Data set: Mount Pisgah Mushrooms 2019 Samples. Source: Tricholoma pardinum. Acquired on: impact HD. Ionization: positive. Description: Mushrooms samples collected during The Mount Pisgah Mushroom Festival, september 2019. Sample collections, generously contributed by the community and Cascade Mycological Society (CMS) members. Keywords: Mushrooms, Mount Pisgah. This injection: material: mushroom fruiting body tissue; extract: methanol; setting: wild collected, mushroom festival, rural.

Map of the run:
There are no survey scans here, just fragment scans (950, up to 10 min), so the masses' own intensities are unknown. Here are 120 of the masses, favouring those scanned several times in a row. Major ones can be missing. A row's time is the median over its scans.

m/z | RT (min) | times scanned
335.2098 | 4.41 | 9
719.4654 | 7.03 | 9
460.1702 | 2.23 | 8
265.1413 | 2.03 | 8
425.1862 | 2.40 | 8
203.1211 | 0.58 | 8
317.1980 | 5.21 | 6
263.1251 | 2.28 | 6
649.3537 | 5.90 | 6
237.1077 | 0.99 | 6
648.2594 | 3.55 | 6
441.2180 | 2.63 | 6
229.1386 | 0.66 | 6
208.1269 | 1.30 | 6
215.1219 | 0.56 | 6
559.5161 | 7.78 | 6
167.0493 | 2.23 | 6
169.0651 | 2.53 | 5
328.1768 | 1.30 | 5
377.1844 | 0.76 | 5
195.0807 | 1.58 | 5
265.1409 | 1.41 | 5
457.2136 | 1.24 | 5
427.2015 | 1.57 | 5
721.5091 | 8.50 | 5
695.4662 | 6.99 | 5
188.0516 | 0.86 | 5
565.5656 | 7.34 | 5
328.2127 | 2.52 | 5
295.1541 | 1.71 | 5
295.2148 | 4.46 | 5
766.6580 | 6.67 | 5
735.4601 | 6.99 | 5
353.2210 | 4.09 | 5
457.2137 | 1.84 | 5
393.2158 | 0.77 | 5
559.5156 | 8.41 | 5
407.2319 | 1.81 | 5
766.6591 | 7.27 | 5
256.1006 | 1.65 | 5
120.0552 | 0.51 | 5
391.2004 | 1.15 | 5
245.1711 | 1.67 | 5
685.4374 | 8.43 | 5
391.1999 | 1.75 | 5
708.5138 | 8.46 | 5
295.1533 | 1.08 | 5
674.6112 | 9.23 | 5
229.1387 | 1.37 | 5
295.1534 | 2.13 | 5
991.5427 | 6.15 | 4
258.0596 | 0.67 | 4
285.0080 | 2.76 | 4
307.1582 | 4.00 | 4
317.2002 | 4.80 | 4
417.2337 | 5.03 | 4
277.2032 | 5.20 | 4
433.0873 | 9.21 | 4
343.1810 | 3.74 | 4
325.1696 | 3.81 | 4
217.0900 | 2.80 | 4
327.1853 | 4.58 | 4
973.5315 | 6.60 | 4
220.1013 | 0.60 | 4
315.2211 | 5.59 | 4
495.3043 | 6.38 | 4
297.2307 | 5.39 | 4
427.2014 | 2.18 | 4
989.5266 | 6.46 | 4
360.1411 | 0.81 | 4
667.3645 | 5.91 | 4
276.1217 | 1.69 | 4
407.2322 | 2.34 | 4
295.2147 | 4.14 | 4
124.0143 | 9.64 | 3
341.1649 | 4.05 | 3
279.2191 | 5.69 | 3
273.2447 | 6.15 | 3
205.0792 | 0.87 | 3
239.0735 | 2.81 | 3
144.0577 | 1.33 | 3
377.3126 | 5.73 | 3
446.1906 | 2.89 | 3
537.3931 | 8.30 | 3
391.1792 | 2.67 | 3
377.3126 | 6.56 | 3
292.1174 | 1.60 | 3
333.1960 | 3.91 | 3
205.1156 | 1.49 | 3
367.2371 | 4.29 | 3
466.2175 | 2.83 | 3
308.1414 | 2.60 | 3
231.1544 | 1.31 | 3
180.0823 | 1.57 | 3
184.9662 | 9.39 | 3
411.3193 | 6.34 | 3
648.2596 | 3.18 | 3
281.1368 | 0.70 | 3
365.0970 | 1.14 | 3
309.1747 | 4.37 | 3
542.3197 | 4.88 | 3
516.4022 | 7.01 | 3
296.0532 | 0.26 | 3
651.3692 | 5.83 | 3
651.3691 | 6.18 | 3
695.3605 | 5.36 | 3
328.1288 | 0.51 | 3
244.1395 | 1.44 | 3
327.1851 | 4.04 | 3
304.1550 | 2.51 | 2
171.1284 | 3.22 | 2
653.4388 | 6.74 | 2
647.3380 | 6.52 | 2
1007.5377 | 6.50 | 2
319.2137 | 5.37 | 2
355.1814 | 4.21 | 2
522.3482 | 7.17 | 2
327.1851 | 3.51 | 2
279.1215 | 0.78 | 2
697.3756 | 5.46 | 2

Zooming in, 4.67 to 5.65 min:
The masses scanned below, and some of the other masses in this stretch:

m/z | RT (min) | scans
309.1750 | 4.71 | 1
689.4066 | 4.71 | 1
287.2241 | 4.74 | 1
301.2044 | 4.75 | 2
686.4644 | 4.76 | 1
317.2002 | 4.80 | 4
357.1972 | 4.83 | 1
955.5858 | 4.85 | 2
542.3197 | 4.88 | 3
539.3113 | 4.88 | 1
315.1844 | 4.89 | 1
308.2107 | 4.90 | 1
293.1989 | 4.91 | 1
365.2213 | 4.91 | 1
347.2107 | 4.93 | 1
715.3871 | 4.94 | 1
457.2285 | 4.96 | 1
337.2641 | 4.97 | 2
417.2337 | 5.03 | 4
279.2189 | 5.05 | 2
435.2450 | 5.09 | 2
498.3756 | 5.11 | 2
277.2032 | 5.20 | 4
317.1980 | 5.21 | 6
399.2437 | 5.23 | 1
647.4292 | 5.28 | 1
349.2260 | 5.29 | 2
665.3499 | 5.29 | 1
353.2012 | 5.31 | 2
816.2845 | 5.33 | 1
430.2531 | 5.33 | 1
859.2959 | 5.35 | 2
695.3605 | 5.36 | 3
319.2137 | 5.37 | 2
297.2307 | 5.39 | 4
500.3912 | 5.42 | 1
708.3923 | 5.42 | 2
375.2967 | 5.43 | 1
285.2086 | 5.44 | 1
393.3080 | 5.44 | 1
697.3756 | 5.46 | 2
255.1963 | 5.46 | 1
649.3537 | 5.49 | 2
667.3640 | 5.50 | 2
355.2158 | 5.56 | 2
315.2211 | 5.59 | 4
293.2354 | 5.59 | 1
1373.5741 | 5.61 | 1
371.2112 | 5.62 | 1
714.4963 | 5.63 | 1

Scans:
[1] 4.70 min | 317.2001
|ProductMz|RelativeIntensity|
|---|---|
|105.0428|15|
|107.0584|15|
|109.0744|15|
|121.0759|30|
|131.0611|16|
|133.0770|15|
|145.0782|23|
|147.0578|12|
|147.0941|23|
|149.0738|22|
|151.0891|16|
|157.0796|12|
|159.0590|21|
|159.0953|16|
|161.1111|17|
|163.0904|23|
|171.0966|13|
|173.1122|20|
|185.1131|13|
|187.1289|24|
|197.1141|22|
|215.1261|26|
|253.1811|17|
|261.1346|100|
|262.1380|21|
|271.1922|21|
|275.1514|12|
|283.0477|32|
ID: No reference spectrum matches. Formula: undetermined. Precursor loses C3H6 to 275.1514. Small ions: 121.0759 C7H9N2+.

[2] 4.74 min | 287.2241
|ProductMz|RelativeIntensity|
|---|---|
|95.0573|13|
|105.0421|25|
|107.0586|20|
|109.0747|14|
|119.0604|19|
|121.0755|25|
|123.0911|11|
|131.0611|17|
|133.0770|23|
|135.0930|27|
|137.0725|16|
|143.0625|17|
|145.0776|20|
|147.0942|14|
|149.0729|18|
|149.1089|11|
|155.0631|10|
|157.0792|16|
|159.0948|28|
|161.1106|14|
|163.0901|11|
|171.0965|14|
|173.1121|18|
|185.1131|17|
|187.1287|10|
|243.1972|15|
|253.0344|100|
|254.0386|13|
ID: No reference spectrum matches. Formula: undetermined. Small ions: 123.0911 C7H11N2+, 121.0755 C7H9N2+, 119.0604 C7H7N2+.

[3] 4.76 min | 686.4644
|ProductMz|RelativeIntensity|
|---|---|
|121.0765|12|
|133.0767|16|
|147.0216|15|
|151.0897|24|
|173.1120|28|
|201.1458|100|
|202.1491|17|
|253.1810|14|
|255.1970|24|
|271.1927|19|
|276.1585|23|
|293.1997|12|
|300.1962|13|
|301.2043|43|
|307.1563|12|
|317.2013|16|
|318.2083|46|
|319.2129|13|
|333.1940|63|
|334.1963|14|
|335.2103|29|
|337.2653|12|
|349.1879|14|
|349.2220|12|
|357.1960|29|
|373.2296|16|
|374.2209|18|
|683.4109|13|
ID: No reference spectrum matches. Formula: undetermined. Small ions: 121.0765 C7H9N2+.

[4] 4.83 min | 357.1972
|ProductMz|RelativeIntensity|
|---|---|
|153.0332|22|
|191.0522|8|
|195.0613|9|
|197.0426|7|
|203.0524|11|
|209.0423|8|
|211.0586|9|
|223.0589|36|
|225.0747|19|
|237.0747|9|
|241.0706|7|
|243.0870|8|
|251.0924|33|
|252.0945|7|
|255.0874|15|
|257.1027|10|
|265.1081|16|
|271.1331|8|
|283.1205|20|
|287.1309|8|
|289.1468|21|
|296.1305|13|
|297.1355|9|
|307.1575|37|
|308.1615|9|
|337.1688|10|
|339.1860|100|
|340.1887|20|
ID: Ion formula probably C24H25N2O+. Much of the strong signal is not assigned to this ion.

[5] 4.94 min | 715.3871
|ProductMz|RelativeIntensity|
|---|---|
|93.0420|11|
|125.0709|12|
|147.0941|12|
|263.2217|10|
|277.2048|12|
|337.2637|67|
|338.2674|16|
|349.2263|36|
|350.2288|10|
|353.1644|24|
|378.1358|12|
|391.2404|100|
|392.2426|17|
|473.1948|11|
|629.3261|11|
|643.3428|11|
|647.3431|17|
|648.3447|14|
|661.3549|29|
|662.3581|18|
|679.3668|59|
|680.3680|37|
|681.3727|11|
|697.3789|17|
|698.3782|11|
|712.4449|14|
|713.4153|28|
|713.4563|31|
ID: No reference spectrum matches. Formula: undetermined. Precursor loses 2 H2O to 679.3668, 3 H2O to 661.3549.

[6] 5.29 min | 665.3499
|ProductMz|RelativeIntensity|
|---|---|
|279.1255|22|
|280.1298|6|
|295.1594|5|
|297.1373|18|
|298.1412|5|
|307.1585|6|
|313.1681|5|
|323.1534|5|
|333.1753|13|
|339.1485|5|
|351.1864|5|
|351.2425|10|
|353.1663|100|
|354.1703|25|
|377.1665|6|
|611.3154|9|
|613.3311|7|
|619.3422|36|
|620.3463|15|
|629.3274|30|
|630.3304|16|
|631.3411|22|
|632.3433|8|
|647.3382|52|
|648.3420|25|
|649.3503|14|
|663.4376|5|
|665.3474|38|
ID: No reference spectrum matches. Formula: undetermined. Precursor loses H2O to 647.3382, 2 H2O to 629.3274, CH2O2 to 619.3422.

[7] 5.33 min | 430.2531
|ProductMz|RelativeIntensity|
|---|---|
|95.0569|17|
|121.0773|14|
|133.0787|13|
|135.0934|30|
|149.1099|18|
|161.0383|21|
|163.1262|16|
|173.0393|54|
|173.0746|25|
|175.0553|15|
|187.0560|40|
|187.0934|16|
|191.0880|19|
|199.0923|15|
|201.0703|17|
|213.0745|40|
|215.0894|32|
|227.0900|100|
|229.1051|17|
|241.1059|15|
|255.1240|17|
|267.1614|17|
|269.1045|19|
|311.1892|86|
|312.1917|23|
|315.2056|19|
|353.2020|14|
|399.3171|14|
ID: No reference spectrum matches. Formula: undetermined.

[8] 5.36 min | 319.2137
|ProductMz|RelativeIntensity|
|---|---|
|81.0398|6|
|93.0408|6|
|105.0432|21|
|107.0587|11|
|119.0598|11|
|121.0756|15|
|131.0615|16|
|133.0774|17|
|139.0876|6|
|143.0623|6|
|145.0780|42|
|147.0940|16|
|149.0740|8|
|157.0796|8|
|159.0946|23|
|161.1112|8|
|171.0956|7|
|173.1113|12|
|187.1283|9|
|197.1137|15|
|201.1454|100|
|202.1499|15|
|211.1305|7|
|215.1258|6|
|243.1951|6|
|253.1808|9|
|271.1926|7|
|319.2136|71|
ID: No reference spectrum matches. Formula: undetermined. Small ions: 121.0756 C7H9N2+, 119.0598 C7H7N2+.

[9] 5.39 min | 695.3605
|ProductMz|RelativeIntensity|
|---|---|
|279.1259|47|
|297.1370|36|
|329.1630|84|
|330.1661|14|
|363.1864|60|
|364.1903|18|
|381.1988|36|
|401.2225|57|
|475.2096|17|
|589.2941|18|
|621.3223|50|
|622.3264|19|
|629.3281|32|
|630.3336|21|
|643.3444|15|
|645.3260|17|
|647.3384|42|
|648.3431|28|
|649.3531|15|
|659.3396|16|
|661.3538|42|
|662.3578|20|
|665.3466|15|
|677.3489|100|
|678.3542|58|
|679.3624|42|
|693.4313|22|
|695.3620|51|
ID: Ion formula probably C44H47N4O4+.
Annotated peaks: m/z 695.3620 C44H47N4O4+ (precursor); m/z 678.3542 C44H46N4O3+•; m/z 677.3489 C44H45N4O3+; m/z 665.3466 C43H45N4O3+; m/z 659.3396 C44H43N4O2+; m/z 649.3531 C43H45N4O2+; m/z 648.3431 C43H44N4O2+•; m/z 647.3384 C43H43N4O2+; m/z 630.3336 C40H44N3O4+; m/z 629.3281 C43H41N4O+; m/z 621.3223 C41H41N4O2+; m/z 589.2941 C40H37N4O+; m/z 401.2225 C26H29N2O2+; m/z 363.1864 C26H23N2+; m/z 297.1370 C21H17N2+; m/z 279.1259 C18H17NO2+•
Structure candidates for C44H46N4O4 [M+H]+, most likely first: 0.20 CC1=C(CCO)c2cc3[nH]c(c(C)c3CCO)c(-c3ccccc3)c3[nH]c(cc4nc(c(-c5ccccc5)c1n2)C(C)=C4CCO)c(CCO)c3C; 0.80 other

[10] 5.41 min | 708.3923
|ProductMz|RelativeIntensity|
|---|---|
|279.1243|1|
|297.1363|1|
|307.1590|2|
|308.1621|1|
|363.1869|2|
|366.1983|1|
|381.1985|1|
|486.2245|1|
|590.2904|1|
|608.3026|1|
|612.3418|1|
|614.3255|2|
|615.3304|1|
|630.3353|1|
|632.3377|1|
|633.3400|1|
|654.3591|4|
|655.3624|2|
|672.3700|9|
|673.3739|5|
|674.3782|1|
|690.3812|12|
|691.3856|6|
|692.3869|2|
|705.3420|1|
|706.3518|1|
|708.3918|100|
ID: Ion formula probably C44H54NO7+. Another ion of the same compound would help confirm this.
Annotated peaks: m/z 708.3918 C44H54NO7+ (precursor); m/z 691.3856 C44H53NO6+•; m/z 690.3812 C44H52NO6+; m/z 672.3700 C44H50NO5+; m/z 654.3591 C44H48NO4+; m/z 632.3377 C41H46NO5+; m/z 615.3304 C38H47O7+; m/z 614.3255 C41H44NO4+; m/z 608.3026 C38H42NO6+; m/z 590.2904 C38H40NO5+

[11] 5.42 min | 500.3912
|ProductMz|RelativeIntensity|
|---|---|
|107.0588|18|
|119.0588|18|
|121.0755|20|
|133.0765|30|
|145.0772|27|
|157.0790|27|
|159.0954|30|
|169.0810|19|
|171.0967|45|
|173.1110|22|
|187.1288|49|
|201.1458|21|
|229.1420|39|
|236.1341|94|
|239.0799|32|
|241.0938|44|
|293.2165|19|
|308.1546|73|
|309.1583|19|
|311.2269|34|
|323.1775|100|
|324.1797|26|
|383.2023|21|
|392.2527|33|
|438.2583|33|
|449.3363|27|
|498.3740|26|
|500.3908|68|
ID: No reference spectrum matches. Formula: undetermined. Small ions: 133.0765 C8H9N2+, 121.0755 C7H9N2+.

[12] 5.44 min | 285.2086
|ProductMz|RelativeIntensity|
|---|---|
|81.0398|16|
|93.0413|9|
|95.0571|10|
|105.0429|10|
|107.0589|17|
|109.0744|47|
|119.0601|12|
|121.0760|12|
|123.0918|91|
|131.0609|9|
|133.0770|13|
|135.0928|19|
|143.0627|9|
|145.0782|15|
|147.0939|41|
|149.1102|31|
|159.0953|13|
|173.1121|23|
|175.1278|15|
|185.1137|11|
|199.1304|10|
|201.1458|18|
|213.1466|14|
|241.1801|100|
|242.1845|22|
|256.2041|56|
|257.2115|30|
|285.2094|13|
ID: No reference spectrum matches. Formula: undetermined. Small ions: 131.0609 C8H7N2+, 123.0918 C7H11N2+, 121.0760 C7H9N2+, 119.0601 C7H7N2+.

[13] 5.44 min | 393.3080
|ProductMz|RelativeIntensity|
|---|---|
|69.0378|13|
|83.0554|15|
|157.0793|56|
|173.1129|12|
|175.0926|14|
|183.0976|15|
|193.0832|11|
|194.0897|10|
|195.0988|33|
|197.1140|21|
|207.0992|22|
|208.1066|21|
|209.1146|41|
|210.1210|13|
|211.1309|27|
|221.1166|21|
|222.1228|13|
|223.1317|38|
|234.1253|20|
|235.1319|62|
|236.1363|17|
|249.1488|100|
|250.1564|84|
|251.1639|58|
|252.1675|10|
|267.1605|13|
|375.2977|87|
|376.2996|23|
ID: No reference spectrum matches. Formula: undetermined. Precursor loses H2O to 375.2977.

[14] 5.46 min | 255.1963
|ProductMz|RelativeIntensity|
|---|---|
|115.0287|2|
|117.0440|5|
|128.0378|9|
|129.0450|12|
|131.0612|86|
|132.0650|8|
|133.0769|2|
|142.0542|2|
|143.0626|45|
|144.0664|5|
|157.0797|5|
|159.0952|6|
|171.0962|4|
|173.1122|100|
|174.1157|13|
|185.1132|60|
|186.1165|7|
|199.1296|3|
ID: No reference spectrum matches. Formula: undetermined.

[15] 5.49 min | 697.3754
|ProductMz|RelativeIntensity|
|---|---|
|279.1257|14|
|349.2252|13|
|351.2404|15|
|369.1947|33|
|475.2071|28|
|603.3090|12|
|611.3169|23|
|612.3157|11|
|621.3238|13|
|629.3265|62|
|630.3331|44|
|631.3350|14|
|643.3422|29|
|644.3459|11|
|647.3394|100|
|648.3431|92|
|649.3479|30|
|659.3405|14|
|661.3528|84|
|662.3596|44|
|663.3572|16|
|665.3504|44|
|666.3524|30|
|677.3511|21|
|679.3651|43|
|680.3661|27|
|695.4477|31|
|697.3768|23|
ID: Formula only (level 4): C41H49FN4O5, [M+H]+.
Annotated peaks: m/z 697.3768 C41H50FN4O5+ (precursor); m/z 679.3651 C41H48FN4O4+; m/z 665.3504 C40H46FN4O4+; m/z 662.3596 C41H48N3O5+; m/z 661.3528 C41H46FN4O3+; m/z 648.3431 C40H46N3O5+; m/z 647.3394 C40H44FN4O3+; m/z 643.3422 C41H44FN4O2+; m/z 629.3265 C40H42FN4O2+; m/z 621.3238 C38H42FN4O3+; m/z 475.2071 C33H28FO2+; m/z 279.1257 C13H16FN4O2+

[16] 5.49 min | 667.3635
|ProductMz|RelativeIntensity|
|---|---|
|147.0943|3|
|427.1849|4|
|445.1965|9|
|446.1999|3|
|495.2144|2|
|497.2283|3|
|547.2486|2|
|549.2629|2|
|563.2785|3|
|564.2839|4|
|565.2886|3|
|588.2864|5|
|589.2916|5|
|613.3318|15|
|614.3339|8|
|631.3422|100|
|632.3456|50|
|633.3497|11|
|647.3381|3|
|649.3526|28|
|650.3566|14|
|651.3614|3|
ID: Ion C42H51O7+, likely [M+H]+ of C42H50O7; structure open.
Annotated peaks: m/z 649.3526 C42H49O6+; m/z 631.3422 C42H47O5+; m/z 613.3318 C42H45O4+; m/z 589.2916 C39H41O5+

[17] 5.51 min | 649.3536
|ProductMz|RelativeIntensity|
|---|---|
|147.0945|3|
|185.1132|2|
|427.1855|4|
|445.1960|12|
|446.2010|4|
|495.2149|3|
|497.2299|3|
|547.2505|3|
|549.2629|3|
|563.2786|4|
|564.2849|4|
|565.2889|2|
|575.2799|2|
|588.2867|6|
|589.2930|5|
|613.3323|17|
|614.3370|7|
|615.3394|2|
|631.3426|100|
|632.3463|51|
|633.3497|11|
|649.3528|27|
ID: Elutes with scan 16, and the two masses fit one molecule, C42H50O7, as [M+H]+ there and [M+H-H2O]+ here. So this ion is probably C42H49O6+.
Annotated peaks: m/z 649.3528 C42H49O6+ (precursor); m/z 632.3463 C42H48O5+•; m/z 631.3426 C42H47O5+; m/z 613.3323 C42H45O4+; m/z 589.2930 C39H41O5+; m/z 563.2786 C37H39O5+

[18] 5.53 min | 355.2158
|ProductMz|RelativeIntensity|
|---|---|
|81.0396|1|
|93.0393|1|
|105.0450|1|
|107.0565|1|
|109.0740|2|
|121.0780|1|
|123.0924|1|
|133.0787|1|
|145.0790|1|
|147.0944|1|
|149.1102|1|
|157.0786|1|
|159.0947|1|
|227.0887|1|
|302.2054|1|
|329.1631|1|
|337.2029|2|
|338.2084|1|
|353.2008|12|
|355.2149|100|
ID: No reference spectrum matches. Formula candidates: C17H31N4O2S+ 0.30. Small ions: 123.0924 C7H11N2+.

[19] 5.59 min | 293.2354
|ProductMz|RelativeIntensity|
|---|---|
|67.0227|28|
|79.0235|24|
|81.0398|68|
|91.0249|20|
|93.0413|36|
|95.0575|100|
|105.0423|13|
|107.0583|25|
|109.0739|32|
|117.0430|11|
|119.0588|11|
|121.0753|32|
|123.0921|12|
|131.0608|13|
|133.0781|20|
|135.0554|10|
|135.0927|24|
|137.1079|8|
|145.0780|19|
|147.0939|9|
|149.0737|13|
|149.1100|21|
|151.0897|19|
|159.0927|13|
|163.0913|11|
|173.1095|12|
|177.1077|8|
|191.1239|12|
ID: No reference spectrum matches. Formula: undetermined. Small ions: 137.1079 C8H13N2+, 123.0921 C7H11N2+.

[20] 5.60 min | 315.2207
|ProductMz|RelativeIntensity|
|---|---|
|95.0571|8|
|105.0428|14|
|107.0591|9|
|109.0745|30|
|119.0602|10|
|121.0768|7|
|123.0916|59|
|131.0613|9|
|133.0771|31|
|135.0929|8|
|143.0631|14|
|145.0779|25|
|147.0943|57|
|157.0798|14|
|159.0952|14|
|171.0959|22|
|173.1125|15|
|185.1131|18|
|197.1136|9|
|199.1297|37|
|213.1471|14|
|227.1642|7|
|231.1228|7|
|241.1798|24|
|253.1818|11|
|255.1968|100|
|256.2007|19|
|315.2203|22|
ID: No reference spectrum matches. Formula: undetermined. Small ions: 123.0916 C7H11N2+.

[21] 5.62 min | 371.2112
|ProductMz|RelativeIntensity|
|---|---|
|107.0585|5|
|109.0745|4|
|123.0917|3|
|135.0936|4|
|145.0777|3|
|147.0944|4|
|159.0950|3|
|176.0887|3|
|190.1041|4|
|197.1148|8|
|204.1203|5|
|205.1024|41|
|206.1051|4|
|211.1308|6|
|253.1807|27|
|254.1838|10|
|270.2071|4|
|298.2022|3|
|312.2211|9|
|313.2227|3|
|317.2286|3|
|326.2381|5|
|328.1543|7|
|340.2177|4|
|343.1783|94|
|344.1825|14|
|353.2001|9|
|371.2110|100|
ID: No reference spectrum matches. Formula candidates: C18H32N2O4P+ 0.23. Precursor loses C2H4 to 343.1783.

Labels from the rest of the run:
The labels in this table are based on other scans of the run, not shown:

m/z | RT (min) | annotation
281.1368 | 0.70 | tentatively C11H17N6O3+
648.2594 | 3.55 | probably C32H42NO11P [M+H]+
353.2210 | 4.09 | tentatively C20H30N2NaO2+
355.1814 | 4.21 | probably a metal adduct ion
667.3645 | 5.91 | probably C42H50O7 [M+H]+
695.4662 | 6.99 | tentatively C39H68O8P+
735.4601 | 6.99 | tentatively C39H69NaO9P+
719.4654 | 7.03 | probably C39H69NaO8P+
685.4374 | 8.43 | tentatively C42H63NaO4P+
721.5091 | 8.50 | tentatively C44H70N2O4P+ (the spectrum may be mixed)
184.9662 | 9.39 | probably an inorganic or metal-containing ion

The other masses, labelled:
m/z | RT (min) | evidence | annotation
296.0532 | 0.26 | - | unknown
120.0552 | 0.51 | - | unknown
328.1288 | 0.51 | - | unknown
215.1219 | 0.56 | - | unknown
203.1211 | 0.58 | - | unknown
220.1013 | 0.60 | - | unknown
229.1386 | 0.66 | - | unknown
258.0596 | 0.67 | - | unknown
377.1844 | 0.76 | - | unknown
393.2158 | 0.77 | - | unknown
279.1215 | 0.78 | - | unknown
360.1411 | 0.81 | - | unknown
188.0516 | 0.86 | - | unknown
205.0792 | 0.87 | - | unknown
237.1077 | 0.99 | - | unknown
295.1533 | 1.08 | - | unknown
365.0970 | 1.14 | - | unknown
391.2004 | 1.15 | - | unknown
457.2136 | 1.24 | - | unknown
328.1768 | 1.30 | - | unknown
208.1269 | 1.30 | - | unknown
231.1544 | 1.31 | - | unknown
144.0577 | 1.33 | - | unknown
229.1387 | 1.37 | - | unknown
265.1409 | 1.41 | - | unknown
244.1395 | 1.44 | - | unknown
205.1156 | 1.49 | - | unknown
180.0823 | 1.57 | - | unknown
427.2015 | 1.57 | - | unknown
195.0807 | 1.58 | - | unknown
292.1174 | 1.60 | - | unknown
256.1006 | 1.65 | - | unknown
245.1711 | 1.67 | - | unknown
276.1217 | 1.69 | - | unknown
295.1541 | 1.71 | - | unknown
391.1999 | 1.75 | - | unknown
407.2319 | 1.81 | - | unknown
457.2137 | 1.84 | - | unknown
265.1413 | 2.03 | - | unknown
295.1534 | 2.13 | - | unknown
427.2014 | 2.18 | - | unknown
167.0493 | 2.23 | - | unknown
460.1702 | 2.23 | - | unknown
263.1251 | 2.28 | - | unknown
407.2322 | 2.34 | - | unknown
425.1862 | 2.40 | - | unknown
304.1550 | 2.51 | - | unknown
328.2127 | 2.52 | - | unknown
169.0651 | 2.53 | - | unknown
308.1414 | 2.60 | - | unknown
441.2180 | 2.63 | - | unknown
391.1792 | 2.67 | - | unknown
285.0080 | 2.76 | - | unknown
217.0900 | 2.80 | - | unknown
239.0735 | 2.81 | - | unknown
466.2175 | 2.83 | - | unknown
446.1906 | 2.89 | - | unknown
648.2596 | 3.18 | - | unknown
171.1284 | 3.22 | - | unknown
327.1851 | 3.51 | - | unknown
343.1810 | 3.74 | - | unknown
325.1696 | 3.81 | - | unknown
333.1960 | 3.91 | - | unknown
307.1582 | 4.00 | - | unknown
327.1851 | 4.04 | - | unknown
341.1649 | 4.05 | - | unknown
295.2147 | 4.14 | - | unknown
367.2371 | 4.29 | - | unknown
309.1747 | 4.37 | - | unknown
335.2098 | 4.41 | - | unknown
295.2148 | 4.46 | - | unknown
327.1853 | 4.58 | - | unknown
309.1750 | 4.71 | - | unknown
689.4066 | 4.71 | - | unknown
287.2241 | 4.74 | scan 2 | unknown
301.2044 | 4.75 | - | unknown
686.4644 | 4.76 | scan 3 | unknown
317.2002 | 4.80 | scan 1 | unknown
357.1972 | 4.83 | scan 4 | tentatively C24H25N2O+ (the spectrum may be mixed)
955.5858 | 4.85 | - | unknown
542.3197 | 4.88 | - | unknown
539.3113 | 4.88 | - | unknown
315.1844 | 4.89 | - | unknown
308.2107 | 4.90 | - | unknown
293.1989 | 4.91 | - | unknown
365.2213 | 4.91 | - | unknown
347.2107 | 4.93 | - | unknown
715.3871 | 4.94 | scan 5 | unknown
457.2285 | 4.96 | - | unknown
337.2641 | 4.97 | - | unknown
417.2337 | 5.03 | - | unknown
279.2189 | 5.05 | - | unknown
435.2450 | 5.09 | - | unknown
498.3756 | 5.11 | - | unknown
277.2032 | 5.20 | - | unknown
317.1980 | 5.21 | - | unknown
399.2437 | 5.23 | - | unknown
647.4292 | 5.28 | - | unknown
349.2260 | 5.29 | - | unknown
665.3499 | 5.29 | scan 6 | unknown
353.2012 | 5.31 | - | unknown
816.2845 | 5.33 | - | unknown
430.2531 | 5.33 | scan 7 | unknown
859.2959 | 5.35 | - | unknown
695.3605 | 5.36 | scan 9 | tentatively C44H47N4O4+
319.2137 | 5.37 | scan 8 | unknown
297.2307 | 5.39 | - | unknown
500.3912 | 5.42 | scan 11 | unknown
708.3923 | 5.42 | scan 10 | tentatively C44H54NO7+
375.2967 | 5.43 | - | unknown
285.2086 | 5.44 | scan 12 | unknown
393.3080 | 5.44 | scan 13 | unknown
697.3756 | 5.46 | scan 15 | probably C41H49FN4O5 [M+H]+
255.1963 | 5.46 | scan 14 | unknown
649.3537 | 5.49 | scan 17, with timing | probably [M+H-H2O]+ of the molecule that gives 667.3640 (C42H50O7)
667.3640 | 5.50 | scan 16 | probably C42H50O7 [M+H]+
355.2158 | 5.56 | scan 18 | unknown
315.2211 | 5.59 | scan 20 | unknown
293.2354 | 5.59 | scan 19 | unknown
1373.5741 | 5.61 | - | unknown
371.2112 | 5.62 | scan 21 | unknown
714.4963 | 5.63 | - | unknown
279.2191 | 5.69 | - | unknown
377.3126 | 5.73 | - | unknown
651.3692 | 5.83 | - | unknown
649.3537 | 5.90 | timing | probably [M+H-H2O]+ of the molecule that gives 667.3645 (C42H50O7)
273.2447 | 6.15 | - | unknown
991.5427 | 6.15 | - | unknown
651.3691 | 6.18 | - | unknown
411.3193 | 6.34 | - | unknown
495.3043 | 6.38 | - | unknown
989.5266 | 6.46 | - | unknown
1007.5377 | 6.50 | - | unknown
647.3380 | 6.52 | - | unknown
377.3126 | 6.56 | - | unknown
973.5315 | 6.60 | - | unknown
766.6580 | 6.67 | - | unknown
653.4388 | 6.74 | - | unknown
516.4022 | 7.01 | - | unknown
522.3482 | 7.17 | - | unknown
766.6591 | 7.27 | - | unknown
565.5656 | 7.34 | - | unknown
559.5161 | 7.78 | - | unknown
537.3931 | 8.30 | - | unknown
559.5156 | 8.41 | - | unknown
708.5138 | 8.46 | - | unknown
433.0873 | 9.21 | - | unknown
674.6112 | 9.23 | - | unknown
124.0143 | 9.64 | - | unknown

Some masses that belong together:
- At 5.50 min, 2 masses probably come from one molecule, C42H50O7: 667.3640 [M+H]+ and 649.3537 [M+H-H2O]+.
- At 5.91 min, 2 masses probably come from one molecule, C42H50O7: 667.3645 [M+H]+ and 649.3537 [M+H-H2O]+.